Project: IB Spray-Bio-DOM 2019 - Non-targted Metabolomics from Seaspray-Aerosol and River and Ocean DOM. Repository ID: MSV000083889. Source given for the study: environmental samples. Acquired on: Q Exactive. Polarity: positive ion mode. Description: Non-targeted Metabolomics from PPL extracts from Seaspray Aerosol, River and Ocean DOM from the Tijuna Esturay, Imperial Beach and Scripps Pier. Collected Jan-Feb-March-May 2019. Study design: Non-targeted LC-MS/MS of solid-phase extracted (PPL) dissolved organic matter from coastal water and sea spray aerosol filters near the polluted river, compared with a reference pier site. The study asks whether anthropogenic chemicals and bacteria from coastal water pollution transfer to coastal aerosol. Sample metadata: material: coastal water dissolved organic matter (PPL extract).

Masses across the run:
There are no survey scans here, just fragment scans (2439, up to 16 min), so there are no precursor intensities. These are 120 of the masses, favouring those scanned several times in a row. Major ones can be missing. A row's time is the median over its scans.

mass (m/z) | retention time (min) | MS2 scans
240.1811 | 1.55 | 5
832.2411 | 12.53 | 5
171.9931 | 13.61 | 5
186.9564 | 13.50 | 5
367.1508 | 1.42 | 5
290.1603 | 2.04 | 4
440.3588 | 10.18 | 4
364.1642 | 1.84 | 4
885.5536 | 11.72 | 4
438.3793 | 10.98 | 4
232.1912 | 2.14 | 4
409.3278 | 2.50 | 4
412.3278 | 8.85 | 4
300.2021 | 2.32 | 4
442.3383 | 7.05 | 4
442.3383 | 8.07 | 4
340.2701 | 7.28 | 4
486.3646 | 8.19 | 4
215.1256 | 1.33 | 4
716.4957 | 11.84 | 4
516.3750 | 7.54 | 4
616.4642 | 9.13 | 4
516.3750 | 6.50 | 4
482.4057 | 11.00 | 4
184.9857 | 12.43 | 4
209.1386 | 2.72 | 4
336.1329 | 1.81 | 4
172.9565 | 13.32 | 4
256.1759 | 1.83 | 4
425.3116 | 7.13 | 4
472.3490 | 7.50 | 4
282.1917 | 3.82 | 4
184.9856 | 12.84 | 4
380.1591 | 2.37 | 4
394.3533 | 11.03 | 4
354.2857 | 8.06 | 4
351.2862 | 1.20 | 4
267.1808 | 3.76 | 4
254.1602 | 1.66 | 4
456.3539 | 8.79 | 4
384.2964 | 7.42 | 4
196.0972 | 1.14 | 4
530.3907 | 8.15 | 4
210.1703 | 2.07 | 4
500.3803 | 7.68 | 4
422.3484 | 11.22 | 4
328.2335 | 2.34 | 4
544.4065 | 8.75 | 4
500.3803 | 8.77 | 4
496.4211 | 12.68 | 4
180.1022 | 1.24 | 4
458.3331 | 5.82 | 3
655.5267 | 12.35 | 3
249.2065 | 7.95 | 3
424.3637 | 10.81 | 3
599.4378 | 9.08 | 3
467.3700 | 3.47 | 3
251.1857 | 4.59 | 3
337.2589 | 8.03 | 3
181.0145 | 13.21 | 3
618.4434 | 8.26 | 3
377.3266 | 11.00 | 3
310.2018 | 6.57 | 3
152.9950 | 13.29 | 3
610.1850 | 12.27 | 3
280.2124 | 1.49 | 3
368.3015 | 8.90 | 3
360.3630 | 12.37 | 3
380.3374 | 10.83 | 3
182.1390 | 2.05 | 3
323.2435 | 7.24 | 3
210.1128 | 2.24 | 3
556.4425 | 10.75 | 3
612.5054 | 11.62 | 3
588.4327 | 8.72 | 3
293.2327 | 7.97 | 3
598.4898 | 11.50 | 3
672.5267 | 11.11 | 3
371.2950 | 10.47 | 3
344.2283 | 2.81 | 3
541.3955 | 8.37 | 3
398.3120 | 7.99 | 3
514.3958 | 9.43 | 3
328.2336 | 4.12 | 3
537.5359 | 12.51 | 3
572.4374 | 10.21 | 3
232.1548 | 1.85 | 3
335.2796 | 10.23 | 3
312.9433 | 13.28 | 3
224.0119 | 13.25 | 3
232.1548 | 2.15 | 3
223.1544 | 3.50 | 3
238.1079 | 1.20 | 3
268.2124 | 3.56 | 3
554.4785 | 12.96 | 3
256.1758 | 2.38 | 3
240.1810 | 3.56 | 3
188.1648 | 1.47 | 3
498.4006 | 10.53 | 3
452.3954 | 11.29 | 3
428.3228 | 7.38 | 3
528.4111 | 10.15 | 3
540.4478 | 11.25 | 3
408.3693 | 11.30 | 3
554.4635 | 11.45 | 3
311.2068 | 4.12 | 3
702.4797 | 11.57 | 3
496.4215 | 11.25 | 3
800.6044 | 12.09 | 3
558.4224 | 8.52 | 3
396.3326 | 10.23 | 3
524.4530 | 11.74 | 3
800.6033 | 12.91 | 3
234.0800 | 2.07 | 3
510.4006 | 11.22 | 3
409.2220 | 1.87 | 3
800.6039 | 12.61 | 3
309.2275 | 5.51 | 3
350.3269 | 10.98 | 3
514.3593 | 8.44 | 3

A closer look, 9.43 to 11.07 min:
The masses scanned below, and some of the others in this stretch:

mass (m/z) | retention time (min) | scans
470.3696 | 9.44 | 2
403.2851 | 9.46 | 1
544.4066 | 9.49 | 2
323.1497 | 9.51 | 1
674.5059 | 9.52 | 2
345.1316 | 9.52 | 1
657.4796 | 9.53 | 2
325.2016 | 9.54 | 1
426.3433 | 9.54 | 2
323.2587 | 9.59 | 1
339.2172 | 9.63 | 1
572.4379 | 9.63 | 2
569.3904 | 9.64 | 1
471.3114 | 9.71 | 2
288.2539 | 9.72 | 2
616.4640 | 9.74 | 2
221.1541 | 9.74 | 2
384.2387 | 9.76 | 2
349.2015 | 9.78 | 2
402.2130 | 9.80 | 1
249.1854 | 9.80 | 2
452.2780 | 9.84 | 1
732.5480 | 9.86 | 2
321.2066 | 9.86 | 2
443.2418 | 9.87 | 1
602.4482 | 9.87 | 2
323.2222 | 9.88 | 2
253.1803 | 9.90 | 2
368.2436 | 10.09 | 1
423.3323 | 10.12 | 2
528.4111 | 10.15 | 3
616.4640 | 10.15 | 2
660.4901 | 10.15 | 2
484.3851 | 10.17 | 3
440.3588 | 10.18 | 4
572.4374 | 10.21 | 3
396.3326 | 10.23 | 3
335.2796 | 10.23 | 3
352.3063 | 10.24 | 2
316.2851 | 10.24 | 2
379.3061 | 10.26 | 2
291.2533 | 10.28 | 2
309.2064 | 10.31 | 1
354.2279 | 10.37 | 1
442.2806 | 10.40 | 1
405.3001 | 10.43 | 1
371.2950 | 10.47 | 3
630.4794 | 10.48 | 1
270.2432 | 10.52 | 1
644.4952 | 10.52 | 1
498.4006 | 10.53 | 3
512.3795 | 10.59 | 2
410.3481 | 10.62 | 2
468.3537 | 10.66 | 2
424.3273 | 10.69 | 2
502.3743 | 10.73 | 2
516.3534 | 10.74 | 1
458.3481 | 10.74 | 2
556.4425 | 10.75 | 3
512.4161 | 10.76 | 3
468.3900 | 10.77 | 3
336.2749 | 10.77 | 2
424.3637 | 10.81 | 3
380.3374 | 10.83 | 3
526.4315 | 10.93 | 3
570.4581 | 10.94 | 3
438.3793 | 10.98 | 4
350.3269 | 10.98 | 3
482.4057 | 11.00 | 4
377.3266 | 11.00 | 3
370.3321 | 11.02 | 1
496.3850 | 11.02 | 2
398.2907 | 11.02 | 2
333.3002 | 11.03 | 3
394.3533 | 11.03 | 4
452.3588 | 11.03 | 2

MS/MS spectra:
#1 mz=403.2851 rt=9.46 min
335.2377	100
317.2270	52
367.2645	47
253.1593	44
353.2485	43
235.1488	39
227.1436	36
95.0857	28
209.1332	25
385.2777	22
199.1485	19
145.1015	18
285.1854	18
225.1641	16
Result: Composition C25H39O4+; not identified further. Confidence 0.99.
Annotated peaks: 95.0857 C7H11+ | 145.1015 C11H13+ | 199.1485 C15H19+ | 209.1332 C16H17+ | 225.1641 C17H21+ (loss of C8H18O4) | 227.1436 C16H19O+ (loss of C9H20O3) | 285.1854 C19H25O2+ (loss of C6H14O2) | 317.2270 C24H29+ | 335.2377 C24H31O+ | 353.2485 C24H33O2+ | 367.2645 C25H35O2+ (loss of 2 H2O)

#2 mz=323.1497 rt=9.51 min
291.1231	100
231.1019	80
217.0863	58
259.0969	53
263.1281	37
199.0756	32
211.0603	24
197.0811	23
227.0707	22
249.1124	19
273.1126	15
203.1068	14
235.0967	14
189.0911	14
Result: Tentatively COC(=O)CCC(C)=CCC1=C(C)C(=O)C(OC)=C(OC)C1=O or a related isomer (C17H22O6, [M+H]+). Confidence 0.51.
Candidates for C17H22O6 [M+H]+, with the chance of each: 35% COC(=O)CCC(C)=CCC1=C(C)C(=O)C(OC)=C(OC)C1=O | 3% COC(=O)C1CCC(C2=C(C)C(=O)C(OC)=C(OC)C2=O)CC1 | 62% none of these
Annotated peaks: 189.0911 C12H13O2+ (loss of C5H10O4) | 197.0811 C10H13O4+ (loss of C7H10O2) | 203.1068 C13H15O2+ (loss of C4H8O4) | 211.0603 C10H11O5+ (loss of C7H12O) | 217.0863 C13H13O3+ (loss of C4H10O3) | 227.0707 C14H11O3+ | 231.1019 C14H15O3+ (loss of C3H8O3) | 235.0967 C13H15O4+ (loss of C4H8O2) | 249.1124 C14H17O4+ (loss of C3H6O2) | 259.0969 C15H15O4+ | 263.1281 C15H19O4+ (loss of C2H4O2) | 273.1126 C16H17O4+ | 291.1231 C16H19O5+ (loss of CH4O)

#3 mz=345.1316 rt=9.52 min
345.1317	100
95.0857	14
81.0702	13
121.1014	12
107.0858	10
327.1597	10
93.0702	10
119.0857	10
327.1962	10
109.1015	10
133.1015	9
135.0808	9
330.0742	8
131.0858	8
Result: Elutes with scan 2, and together they fit one molecule, C17H22O6, as [M+H]+ there and [M+Na]+ here. So this ion is probably C17H22NaO6+.
Annotated peaks: 81.0702 C6H9+ | 93.0702 C7H9+ | 95.0857 C7H11+ | 107.0858 C8H11+ | 109.1015 C8H13+ | 119.0857 C9H11+ | 121.1014 C9H13+ | 131.0858 C10H11+ | 133.1015 C10H13+ | 135.0808 C9H11O+ | 345.1317 C17H22NaO6+ (precursor)

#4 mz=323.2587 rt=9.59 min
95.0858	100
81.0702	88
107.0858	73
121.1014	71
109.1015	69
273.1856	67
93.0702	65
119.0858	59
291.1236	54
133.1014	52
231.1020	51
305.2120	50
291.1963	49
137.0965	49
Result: Composition C20H35O3+; not identified further. Confidence 1.00.
Annotated peaks: 81.0702 C6H9+ | 93.0702 C7H9+ | 95.0858 C7H11+ | 107.0858 C8H11+ | 109.1015 C8H13+ | 119.0858 C9H11+ | 121.1014 C9H13+ | 133.1014 C10H13+ (loss of C10H22O3) | 137.0965 C9H13O+ (loss of C11H22O2)

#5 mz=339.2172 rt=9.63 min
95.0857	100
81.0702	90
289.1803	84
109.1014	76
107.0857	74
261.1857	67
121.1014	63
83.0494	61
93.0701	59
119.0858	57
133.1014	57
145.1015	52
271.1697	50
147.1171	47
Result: Composition C19H31O5+; not identified further. Confidence 1.00.
Annotated peaks: 81.0702 C6H9+ | 83.0494 C5H7O+ | 93.0701 C7H9+ | 95.0857 C7H11+ | 107.0857 C8H11+ | 109.1014 C8H13+ | 119.0858 C9H11+ | 121.1014 C9H13+ | 133.1014 C10H13+ | 145.1015 C11H13+ (loss of C8H18O5) | 147.1171 C11H15+ (loss of C8H16O5) | 261.1857 C17H25O2+ (loss of C2H6O3) | 271.1697 C18H23O2+ | 289.1803 C18H25O3+

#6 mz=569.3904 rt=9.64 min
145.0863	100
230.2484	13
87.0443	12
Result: Ion formula probably C28H57O11+. Another ion of the same compound would help confirm this. Confidence 0.79.
Annotated peaks: 87.0443 C4H7O2+ | 145.0863 C7H13O3+

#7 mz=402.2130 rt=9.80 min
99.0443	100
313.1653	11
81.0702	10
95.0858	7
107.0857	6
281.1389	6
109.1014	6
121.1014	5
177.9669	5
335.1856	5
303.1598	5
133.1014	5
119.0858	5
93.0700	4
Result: C19H32NO8+; most likely C19H28O8 as [M+NH4]+. No structure assigned. Confidence 0.75.
Candidates for C19H28O8 [M+NH4]+, with the chance of each: 13% C=CC(=O)OCCOC(=O)CCCCCCCC(=O)OCCOC(=O)C=C (in silico) | 5% Artesunate, CC1CCC2C(C)C(OC(=O)CCC(=O)O)OC3OC4(C)CCC1C32OO4 | 3% CC(C)(C1CCC(C(=O)O)C(C(=O)O)C1)C1CCC(C(=O)O)C(C(=O)O)C1 | 79% none of these
Annotated peaks: 81.0702 C6H9+ | 93.0700 C7H9+ | 95.0858 C7H11+ | 99.0443 C5H7O2+ | 107.0857 C8H11+ | 109.1014 C8H13+ | 119.0858 C9H11+ | 121.1014 C9H13+ | 133.1014 C10H13+ | 281.1389 C15H21O5+ (loss of C4H11NO3) | 303.1598 C18H23O4+ | 313.1653 C16H25O6+ (loss of C3H7NO2)

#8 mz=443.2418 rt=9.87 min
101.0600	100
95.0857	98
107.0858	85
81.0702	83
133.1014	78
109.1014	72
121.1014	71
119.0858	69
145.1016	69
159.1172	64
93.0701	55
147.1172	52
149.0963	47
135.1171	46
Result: By mass alone: 159.1172 C12H15+, 149.0963 C10H13O+, 147.1172 C11H15+, 145.1016 C11H13+, 135.1171 C10H15+, 133.1014 C10H13+, 121.1014 C9H13+, 119.0858 C9H11+, 109.1014 C8H13+, 107.0858 C8H11+, 101.0600 C5H9O2+, 95.0857 C7H11+, 93.0701 C7H9+, 81.0702 C6H9+. Ranked ion formulas (unconfirmed): C19H40O9P+, score 0.41. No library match.

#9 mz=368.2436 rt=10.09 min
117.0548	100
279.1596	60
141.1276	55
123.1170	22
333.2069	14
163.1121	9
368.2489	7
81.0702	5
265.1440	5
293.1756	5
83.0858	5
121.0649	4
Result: C20H34NO5+; most likely C20H30O5 as [M+NH4]+. No structure assigned. Confidence 0.98.
Annotated peaks: 81.0702 C6H9+ | 83.0858 C6H11+ | 117.0548 C5H9O3+ | 121.0649 C8H9O+ | 123.1170 C9H15+ | 141.1276 C9H17O+ | 163.1121 C11H15O+ | 265.1440 C15H21O4+ (loss of C5H13NO) | 279.1596 C16H23O4+ (loss of C4H11NO) | 293.1756 C17H25O4+ (loss of C3H9NO) | 333.2069 C20H29O4+ (loss of H2O + NH3)

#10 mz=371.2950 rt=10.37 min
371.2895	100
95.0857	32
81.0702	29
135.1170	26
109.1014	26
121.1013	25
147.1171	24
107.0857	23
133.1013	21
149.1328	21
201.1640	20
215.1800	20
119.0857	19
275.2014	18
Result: Level 2: C25H40O3 | [M+H-H2O]+ | C12CC(O)C3(C)C(C(C)CCC(=O)OC)CCC3C1CCC1C=CCCC12C.
Annotated peaks: 95.0857 C7H11+ | 107.0857 C8H11+ | 109.1014 C8H13+ | 119.0857 C9H11+ | 121.1013 C9H13+ | 133.1013 C10H13+ | 135.1170 C10H15+ | 147.1171 C11H15+ | 149.1328 C11H17+ | 201.1640 C15H21+ (loss of C10H18O2) | 215.1800 C16H23+ (loss of C9H16O2) | 275.2014 C18H27O2+ (loss of C7H12)

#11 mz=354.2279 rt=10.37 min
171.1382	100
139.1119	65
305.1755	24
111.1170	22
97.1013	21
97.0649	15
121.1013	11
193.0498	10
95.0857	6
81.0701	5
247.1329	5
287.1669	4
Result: C19H32NO5+; most likely C19H28O5 as [M+NH4]+. No structure assigned. Confidence 0.97.
Annotated peaks: 81.0701 C6H9+ | 95.0857 C7H11+ | 97.0649 C6H9O+ | 97.1013 C7H13+ | 111.1170 C8H15+ | 121.1013 C9H13+ | 139.1119 C9H15O+ | 171.1382 C10H19O2+ (loss of C9H13NO3) | 193.0498 C10H9O4+ | 305.1755 C18H25O4+

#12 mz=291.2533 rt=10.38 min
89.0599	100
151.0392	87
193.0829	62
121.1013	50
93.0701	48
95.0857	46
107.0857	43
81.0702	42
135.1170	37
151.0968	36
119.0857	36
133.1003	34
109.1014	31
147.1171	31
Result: C16H35O4+; most likely C16H34O4 as [M+H]+. No structure assigned. Confidence 0.93.
Candidates for C16H34O4 [M+H]+, with the chance of each: 20% 2-[2-(2-decoxyethoxy)ethoxy]ethanol, CCCCCCCCCCOCCOCCOCCO | 80% none of these
Annotated peaks: 81.0702 C6H9+ | 93.0701 C7H9+ | 95.0857 C7H11+ | 107.0857 C8H11+ | 109.1014 C8H13+ | 119.0857 C9H11+ | 121.1013 C9H13+ | 135.1170 C10H15+ | 147.1171 C11H15+ | 151.0968 C6H15O4+ (loss of C10H20)

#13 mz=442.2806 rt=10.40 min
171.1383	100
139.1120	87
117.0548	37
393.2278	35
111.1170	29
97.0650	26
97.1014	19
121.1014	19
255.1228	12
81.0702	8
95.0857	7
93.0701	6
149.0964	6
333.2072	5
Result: Composition C23H40NO7+; not identified further. Confidence 0.99.
Annotated peaks: 81.0702 C6H9+ | 93.0701 C7H9+ | 95.0857 C7H11+ | 97.0650 C6H9O+ | 97.1014 C7H13+ | 111.1170 C8H15+ | 117.0548 C5H9O3+ | 121.1014 C9H13+ | 139.1120 C9H15O+ | 149.0964 C10H13O+ | 171.1383 C10H19O2+ | 255.1228 C13H19O5+ (loss of C10H21NO2) | 333.2072 C20H29O4+ | 393.2278 C22H33O6+

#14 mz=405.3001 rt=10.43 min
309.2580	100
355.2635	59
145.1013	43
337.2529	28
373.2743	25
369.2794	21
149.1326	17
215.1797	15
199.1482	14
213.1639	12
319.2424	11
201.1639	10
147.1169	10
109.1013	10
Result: [M+H]+ of methyl (3alpha)-3-hydroxy-12-oxocholan-24-oate (C25H40O4); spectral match. COC(=O)CCC(C)C1CCC2C3CCC4CC(O)CCC4(C)C3CC(=O)C12C.
Annotated peaks: 109.1013 C8H13+ | 145.1013 C11H13+ | 147.1169 C11H15+ | 149.1326 C11H17+ | 199.1482 C15H19+ | 201.1639 C15H21+ | 213.1639 C16H21+ (loss of C9H20O4) | 215.1797 C16H23+ (loss of C9H18O4) | 309.2580 C23H33+ | 319.2424 C24H31+ | 337.2529 C24H33O+ | 355.2635 C24H35O2+ | 369.2794 C25H37O2+ (loss of 2 H2O) | 373.2743 C24H37O3+ (loss of CH4O)

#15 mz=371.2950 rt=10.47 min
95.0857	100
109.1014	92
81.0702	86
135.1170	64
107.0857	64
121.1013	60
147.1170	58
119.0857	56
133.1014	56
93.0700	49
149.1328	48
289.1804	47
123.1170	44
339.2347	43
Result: Composition C25H39O2+; not identified further. Confidence 0.99.
Annotated peaks: 81.0702 C6H9+ | 93.0700 C7H9+ | 95.0857 C7H11+ | 107.0857 C8H11+ | 109.1014 C8H13+ | 119.0857 C9H11+ | 121.1013 C9H13+ | 123.1170 C9H15+ | 133.1014 C10H13+ | 135.1170 C10H15+ | 147.1170 C11H15+ | 149.1328 C11H17+

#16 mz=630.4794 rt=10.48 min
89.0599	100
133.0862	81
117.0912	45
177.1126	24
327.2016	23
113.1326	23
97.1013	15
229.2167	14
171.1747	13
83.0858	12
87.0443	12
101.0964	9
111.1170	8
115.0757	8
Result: C31H68NO11+; most likely C31H64O11 as [M+NH4]+. No structure assigned. Confidence 0.97. Class: Organooxygen compounds.
Candidates for C31H64O11 [M+NH4]+, with the chance of each: 17% CCCCCCCCOCC(C)OCC(C)OCC(C)OCCOCCOCCOCCOCCOCCOCCO (in silico) | 4% CCCCCCCCCCCOCCOCCOCCOCCOCCOCCOCCOCCOCCOCCO | 79% none of these
Annotated peaks: 83.0858 C6H11+ | 87.0443 C4H7O2+ | 89.0599 C4H9O2+ | 97.1013 C7H13+ | 101.0964 C6H13O+ | 111.1170 C8H15+ | 113.1326 C8H17+ | 115.0757 C6H11O2+ | 117.0912 C6H13O2+ | 133.0862 C6H13O3+ | 171.1747 C11H23O+ | 177.1126 C8H17O4+ | 229.2167 C14H29O2+ | 327.2016 C14H31O8+

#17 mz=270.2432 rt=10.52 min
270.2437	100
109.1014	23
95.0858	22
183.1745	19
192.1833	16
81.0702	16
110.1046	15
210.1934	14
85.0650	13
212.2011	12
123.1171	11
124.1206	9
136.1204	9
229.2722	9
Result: Composition C16H32NO2+; not identified further. Confidence 0.99.
Annotated peaks: 81.0702 C6H9+ (loss of C10H23NO2) | 85.0650 C5H9O+ (loss of C11H23NO) | 95.0858 C7H11+ (loss of C9H21NO2) | 109.1014 C8H13+ (loss of C8H19NO2) | 123.1171 C9H15+ (loss of C7H17NO2) | 183.1745 C12H23O+ (loss of C4H9NO) | 212.2011 C13H26NO+ (loss of C3H6O) | 270.2437 C16H32NO2+ (precursor)

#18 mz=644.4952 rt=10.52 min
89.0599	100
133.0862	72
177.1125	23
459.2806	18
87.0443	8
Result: Level 3: related to the [M+NH4]+ ion of Polidocanol, CCCCCCCCCCCCOCCOCCOCCOCCOCCOCCOCCOCCOCCO, with +C2H4O (+44.0262 Da). Ion C32H70NO11+, neutral C32H66O11. The link is tentative.
Annotated peaks: 87.0443 C4H7O2+ | 89.0599 C4H9O2+ | 133.0862 C6H13O3+ | 177.1125 C8H17O4+ | 459.2806 C20H43O11+ (loss of C12H27N)

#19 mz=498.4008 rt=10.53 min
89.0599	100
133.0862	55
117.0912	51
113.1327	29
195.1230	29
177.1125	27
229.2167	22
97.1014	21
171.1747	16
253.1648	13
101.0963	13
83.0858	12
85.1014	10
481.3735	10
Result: C25H56NO8+; most likely C25H52O8 as [M+NH4]+. No structure assigned. Confidence 0.99.
Candidates for C25H52O8 [M+NH4]+, with the chance of each: 17% CCCCCCCCOCC(C)OCC(C)OCC(C)OCCOCCOCCOCCO (in silico) | 83% none of these
Annotated peaks: 83.0858 C6H11+ | 85.1014 C6H13+ | 89.0599 C4H9O2+ | 97.1014 C7H13+ | 101.0963 C6H13O+ | 113.1327 C8H17+ | 117.0912 C6H13O2+ | 133.0862 C6H13O3+ | 171.1747 C11H23O+ | 177.1125 C8H17O4+ | 195.1230 C8H19O5+ | 229.2167 C14H29O2+ | 253.1648 C11H25O6+ | 481.3735 C25H53O8+ (loss of NH3)

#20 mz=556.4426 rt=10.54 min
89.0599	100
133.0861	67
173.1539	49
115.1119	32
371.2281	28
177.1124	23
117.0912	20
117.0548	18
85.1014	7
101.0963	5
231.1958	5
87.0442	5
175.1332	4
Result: C28H62NO9+; most likely C28H58O9 as [M+NH4]+. No structure assigned. Confidence 0.97.
Annotated peaks: 85.1014 C6H13+ | 87.0442 C4H7O2+ | 89.0599 C4H9O2+ | 101.0963 C6H13O+ | 115.1119 C7H15O+ | 117.0548 C5H9O3+ | 117.0912 C6H13O2+ | 133.0861 C6H13O3+ | 173.1539 C10H21O2+ | 175.1332 C9H19O3+ | 177.1124 C8H17O4+ | 231.1958 C13H27O3+ | 371.2281 C16H35O9+ (loss of C12H27N)

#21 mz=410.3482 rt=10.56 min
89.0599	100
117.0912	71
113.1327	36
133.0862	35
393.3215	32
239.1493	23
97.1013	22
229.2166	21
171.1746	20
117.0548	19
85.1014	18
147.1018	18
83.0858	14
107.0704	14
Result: C21H48NO6+; most likely C21H44O6 as [M+NH4]+. No structure assigned. Confidence 0.98.
Candidates for C21H44O6 [M+NH4]+, with the chance of each: 10% CCCCCCCCOCC(C)OCC(C)OCC(C)OCCOCCO (in silico) | 90% none of these
Annotated peaks: 83.0858 C6H11+ | 85.1014 C6H13+ | 97.1013 C7H13+ | 107.0704 C4H11O3+ | 113.1327 C8H17+ | 117.0548 C5H9O3+ | 117.0912 C6H13O2+ | 147.1018 C7H15O3+ | 171.1746 C11H23O+ | 239.1493 C10H23O6+ (loss of C11H25N) | 393.3215 C21H45O6+ (loss of NH3)

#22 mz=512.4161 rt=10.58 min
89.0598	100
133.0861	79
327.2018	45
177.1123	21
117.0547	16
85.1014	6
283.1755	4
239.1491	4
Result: C26H58NO8+; most likely C26H54O8 as [M+NH4]+. No structure assigned. Confidence 0.95.
Annotated peaks: 85.1014 C6H13+ | 89.0598 C4H9O2+ | 117.0547 C5H9O3+ | 133.0861 C6H13O3+ | 177.1123 C8H17O4+ | 239.1491 C10H23O6+ | 283.1755 C12H27O7+ | 327.2018 C14H31O8+ (loss of C12H27N)

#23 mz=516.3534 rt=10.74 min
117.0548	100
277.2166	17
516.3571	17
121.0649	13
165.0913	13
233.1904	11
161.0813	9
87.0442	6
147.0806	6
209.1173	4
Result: C27H50NO8+; most likely C27H46O8 as [M+NH4]+. No structure assigned. Confidence 0.99. Class: Benzene and substituted derivatives.
Candidates for C27H46O8 [M+NH4]+, with the chance of each: 23% COC(=O)COCCOCCOCCOCCOCCOc1ccc(C(C)(C)CC(C)(C)C)cc1 (in silico) | 77% none of these
Annotated peaks: 87.0442 C4H7O2+ | 117.0548 C5H9O3+ | 121.0649 C8H9O+ | 147.0806 C10H11O+ | 161.0813 C7H13O4+ | 165.0913 C10H13O2+ | 209.1173 C12H17O3+ | 233.1904 C16H25O+ | 277.2166 C18H29O2+ | 516.3571 C27H50NO8+ (precursor)

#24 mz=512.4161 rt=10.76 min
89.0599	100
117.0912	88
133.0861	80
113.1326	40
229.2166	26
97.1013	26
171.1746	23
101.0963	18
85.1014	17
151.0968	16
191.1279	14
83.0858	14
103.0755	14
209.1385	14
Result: C26H58NO8+; most likely C26H54O8 as [M+NH4]+. No structure assigned. Confidence 0.99. Class: Organooxygen compounds.
Candidates for C26H54O8 [M+NH4]+, with the chance of each: 12% CCCCCCCCOCC(C)OCC(C)OCC(C)OCC(C)OCCOCCOCCO (in silico) | 88% none of these
Annotated peaks: 83.0858 C6H11+ | 85.1014 C6H13+ | 89.0599 C4H9O2+ | 97.1013 C7H13+ | 101.0963 C6H13O+ | 103.0755 C5H11O2+ | 113.1326 C8H17+ | 117.0912 C6H13O2+ | 133.0861 C6H13O3+ | 151.0968 C6H15O4+ | 171.1746 C11H23O+ | 191.1279 C9H19O4+ | 209.1385 C9H21O5+ | 229.2166 C14H29O2+

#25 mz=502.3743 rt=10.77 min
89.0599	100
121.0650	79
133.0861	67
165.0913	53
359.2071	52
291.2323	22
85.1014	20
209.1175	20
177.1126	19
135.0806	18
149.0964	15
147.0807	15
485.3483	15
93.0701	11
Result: Composition C27H52NO7+; not identified further. Confidence 1.00. Class: Benzene and substituted derivatives.
Annotated peaks: 85.1014 C6H13+ | 93.0701 C7H9+ | 121.0650 C8H9O+ | 135.0806 C9H11O+ | 147.0807 C10H11O+ | 149.0964 C10H13O+ | 165.0913 C10H13O2+ | 209.1175 C12H17O3+ | 359.2071 C18H31O7+ (loss of C9H21N) | 485.3483 C27H49O7+ (loss of NH3)

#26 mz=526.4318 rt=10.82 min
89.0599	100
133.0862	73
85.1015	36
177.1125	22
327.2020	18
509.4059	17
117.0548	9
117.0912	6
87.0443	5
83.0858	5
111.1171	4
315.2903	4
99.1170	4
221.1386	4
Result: C27H60NO8+; most likely C27H56O8 as [M+NH4]+. No structure assigned. Confidence 0.95.
Candidates for C27H56O8 [M+NH4]+, with the chance of each: 19% CCCCCCCCCCCCCOCCOCCOCCOCCOCCOCCOCCO | 10% CCCCCCCCCCCC(C)OCCOCCOCCOCCOCCOCCOCCO (in silico) | 71% none of these
Annotated peaks: 83.0858 C6H11+ | 85.1015 C6H13+ | 87.0443 C4H7O2+ | 99.1170 C7H15+ | 111.1171 C8H15+ | 117.0548 C5H9O3+ | 117.0912 C6H13O2+ | 327.2020 C14H31O8+ (loss of C13H29N) | 509.4059 C27H57O8+ (loss of NH3)

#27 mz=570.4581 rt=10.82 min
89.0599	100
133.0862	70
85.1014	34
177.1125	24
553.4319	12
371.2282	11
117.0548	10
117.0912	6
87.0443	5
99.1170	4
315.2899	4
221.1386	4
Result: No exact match. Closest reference: Polidocanol, CCCCCCCCCCCCOCCOCCOCCOCCOCCOCCOCCOCCOCCO ([M+NH4]+ 600.4681), shifted by -30.0106 (-CH2O). Ion C29H64NO9+, neutral C29H60O9. The scaffold is a hypothesis.
Annotated peaks: 85.1014 C6H13+ | 87.0443 C4H7O2+ | 89.0599 C4H9O2+ | 99.1170 C7H15+ | 117.0912 C6H13O2+ | 133.0862 C6H13O3+ | 177.1125 C8H17O4+ | 221.1386 C10H21O5+ | 371.2282 C16H35O9+ (loss of C13H29N) | 553.4319 C29H61O9+ (loss of NH3)

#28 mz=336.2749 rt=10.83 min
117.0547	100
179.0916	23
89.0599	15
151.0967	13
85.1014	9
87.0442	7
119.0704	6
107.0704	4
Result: C17H38NO5+; most likely C17H34O5 as [M+NH4]+. No structure assigned. Confidence 0.98.
Candidates for C17H34O5 [M+NH4]+, with the chance of each: 22% methyl 2-[2-(2-decoxyethoxy)ethoxy]acetate, CCCCCCCCCCOCCOCCOCC(=O)OC | 78% none of these
Annotated peaks: 85.1014 C6H13+ | 87.0442 C4H7O2+ | 107.0704 C4H11O3+ | 117.0547 C5H9O3+ | 119.0704 C5H11O3+ | 151.0967 C6H15O4+ (loss of C11H23NO) | 179.0916 C7H15O5+ (loss of C10H23N)

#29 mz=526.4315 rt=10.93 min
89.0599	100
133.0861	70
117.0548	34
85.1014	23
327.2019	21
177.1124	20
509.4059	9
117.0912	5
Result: C27H60NO8+; most likely C27H56O8 as [M+NH4]+. No structure assigned. Confidence 0.96.
Candidates for C27H56O8 [M+NH4]+, with the chance of each: 19% CCCCCCCCCCCCCOCCOCCOCCOCCOCCOCCOCCO | 10% CCCCCCCCCCCC(C)OCCOCCOCCOCCOCCOCCOCCO (in silico) | 71% none of these
Annotated peaks: 85.1014 C6H13+ | 117.0548 C5H9O3+ | 117.0912 C6H13O2+ | 327.2019 C14H31O8+ (loss of C13H29N) | 509.4059 C27H57O8+ (loss of NH3)

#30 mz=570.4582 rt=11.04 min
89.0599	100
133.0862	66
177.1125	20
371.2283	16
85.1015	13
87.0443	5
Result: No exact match. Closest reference: Polidocanol, CCCCCCCCCCCCOCCOCCOCCOCCOCCOCCOCCOCCOCCO ([M+NH4]+ 600.4681), shifted by -30.0106 (-CH2O). Likely C29H60O9, observed as [M+NH4]+. The link is tentative.
Annotated peaks: 85.1015 C6H13+ | 87.0443 C4H7O2+ | 89.0599 C4H9O2+ | 133.0862 C6H13O3+ | 177.1125 C8H17O4+ | 371.2283 C16H35O9+ (loss of C13H29N)

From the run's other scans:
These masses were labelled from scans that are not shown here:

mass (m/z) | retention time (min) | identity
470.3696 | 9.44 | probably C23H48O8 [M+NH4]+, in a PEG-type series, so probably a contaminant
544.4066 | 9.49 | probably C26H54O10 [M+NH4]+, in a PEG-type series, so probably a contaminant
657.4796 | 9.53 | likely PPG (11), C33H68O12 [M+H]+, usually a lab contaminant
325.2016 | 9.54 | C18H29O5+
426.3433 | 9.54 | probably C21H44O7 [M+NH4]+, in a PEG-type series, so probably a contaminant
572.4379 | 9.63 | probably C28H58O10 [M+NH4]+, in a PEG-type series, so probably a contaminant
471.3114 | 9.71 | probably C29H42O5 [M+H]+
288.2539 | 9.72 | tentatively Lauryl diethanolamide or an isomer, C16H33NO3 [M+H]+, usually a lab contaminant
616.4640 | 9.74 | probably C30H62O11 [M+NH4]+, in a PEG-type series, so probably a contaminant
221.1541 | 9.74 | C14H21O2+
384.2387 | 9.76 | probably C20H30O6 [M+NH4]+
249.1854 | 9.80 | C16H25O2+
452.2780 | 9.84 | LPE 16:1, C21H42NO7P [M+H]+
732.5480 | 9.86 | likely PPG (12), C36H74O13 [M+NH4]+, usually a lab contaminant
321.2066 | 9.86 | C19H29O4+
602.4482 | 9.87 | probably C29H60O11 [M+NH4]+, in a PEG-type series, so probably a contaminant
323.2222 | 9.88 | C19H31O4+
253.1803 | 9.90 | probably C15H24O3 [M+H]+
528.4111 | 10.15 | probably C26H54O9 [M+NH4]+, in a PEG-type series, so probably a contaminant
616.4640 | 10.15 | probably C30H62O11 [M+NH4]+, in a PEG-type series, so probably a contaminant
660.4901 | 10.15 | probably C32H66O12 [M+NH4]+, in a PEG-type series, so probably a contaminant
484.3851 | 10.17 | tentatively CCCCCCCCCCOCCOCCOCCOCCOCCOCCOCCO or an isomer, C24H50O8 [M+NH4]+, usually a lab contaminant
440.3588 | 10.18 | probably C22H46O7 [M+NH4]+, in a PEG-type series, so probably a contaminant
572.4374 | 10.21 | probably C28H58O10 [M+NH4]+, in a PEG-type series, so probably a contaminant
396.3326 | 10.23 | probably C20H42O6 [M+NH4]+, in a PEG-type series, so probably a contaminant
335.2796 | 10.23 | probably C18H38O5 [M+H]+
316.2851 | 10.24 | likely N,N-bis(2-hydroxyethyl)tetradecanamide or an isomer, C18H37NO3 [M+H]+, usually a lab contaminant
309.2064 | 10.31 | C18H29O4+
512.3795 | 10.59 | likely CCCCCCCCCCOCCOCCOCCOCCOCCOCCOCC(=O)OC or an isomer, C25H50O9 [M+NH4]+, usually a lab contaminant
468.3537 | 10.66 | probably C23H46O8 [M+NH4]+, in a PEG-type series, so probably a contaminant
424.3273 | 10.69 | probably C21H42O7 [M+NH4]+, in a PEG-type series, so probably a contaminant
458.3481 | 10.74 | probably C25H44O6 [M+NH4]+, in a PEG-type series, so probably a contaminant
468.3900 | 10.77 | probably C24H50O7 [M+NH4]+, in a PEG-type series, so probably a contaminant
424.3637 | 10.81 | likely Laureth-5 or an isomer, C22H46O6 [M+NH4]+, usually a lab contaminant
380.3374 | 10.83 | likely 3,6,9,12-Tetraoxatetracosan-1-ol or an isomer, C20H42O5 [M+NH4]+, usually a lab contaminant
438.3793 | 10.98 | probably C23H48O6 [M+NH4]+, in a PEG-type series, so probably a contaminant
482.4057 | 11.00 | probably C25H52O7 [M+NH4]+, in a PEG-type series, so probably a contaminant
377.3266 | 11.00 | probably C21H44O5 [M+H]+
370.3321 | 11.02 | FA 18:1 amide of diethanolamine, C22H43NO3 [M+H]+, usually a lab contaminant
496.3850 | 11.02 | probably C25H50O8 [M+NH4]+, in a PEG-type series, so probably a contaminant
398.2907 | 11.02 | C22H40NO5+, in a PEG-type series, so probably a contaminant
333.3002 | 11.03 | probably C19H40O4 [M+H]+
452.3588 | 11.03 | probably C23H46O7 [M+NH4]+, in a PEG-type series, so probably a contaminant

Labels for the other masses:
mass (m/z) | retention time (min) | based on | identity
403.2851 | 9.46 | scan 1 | C25H39O4+
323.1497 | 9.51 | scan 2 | tentatively COC(=O)CCC(C)=CCC1=C(C)C(=O)C(OC)=C(OC)C1=O or an isomer, C17H22O6 [M+H]+
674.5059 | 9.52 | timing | probably [M+NH4]+ of the molecule that gives 657.4796 (likely PPG (11)), usually a lab contaminant
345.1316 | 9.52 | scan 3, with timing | probably [M+Na]+ of the molecule that gives 323.1497 (tentatively COC(=O)CCC(C)=CCC1=C(C)C(=O)C(OC)=C(OC)C1=O or an isomer)
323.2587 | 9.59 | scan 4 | C20H35O3+
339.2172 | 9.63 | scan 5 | C19H31O5+
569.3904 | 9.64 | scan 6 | tentatively C28H57O11+
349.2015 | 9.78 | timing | probably [M+H-H2O]+ of the molecule that gives 384.2387 (C20H30O6)
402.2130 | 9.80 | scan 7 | probably C19H28O8 [M+NH4]+
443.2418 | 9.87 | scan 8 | not assigned
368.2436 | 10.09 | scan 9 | probably C20H30O5 [M+NH4]+
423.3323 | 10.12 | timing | probably [M+H]+ of the molecule that gives 440.3588 (C22H46O7), in a PEG-type series, so probably a contaminant
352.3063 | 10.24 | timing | probably [M+NH4]+ of the molecule that gives 335.2796 (C18H38O5)
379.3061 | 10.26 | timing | probably [M+H]+ of the molecule that gives 396.3326 (C20H42O6), in a PEG-type series, so probably a contaminant
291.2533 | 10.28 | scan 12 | probably C16H34O4 [M+H]+
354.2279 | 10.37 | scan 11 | probably C19H28O5 [M+NH4]+
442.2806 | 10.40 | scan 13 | C23H40NO7+
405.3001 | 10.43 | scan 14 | putatively methyl (3alpha)-3-hydroxy-12-oxocholan-24-oate, C25H40O4 [M+H]+
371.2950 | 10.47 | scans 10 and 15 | putatively COC(=O)CCC(C)C1CCC2C3CCC4C=CCCC4(C)C3CC(O)C12C, C25H40O3 [M+H-H2O]+
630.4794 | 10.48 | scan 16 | probably C31H64O11 [M+NH4]+, in a PEG-type series, so probably a contaminant
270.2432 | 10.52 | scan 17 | C16H32NO2+
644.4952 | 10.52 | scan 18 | probably C32H66O11 [M+NH4]+, in a PEG-type series, so probably a contaminant
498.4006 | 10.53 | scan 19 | probably C25H52O8 [M+NH4]+, in a PEG-type series, so probably a contaminant
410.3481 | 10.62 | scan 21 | probably C21H44O6 [M+NH4]+, in a PEG-type series, so probably a contaminant
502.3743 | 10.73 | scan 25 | C27H52NO7+, in a PEG-type series, so probably a contaminant
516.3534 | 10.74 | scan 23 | probably C27H46O8 [M+NH4]+
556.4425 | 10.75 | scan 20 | probably C28H58O9 [M+NH4]+, in a PEG-type series, so probably a contaminant
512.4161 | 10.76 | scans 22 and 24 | probably C26H54O8 [M+NH4]+, in a PEG-type series, so probably a contaminant
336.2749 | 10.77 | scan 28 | probably C17H34O5 [M+NH4]+, in a PEG-type series, so probably a contaminant
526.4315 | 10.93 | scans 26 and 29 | probably C27H56O8 [M+NH4]+, in a PEG-type series, so probably a contaminant
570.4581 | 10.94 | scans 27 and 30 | probably C29H60O9 [M+NH4]+, in a PEG-type series, so probably a contaminant
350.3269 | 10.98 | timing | probably [M+NH4]+ of the molecule that gives 333.3002 (C19H40O4)
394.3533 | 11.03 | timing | probably [M+NH4]+ of the molecule that gives 377.3266 (C21H44O5)

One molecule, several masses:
- At 9.51 min, 2 masses probably come from one molecule, tentatively COC(=O)CCC(C)=CCC1=C(C)C(=O)C(OC)=C(OC)C1=O or an isomer (C17H22O6): 323.1497 [M+H]+ and 345.1316 [M+Na]+.
- At 9.53 min, 2 masses probably come from one molecule, likely PPG (11) (C33H68O12), usually a lab contaminant: 657.4796 [M+H]+ and 674.5059 [M+NH4]+.
- At 9.76 min, 2 masses probably come from one molecule, C20H30O6: 384.2387 [M+NH4]+ and 349.2015 [M+H-H2O]+.
- At 10.18 min, 2 masses probably come from one molecule, C22H46O7, in a PEG-type series, so probably a contaminant: 440.3588 [M+NH4]+ and 423.3323 [M+H]+.
- At 10.23 min, 2 masses probably come from one molecule, C20H42O6, in a PEG-type series, so probably a contaminant: 396.3326 [M+NH4]+ and 379.3061 [M+H]+.
- At 10.23 min, 2 masses probably come from one molecule, C18H38O5: 335.2796 [M+H]+ and 352.3063 [M+NH4]+.
- At 11.00 min, 2 masses probably come from one molecule, C21H44O5: 377.3266 [M+H]+ and 394.3533 [M+NH4]+.
- At 11.03 min, 2 masses probably come from one molecule, C19H40O4: 333.3002 [M+H]+ and 350.3269 [M+NH4]+.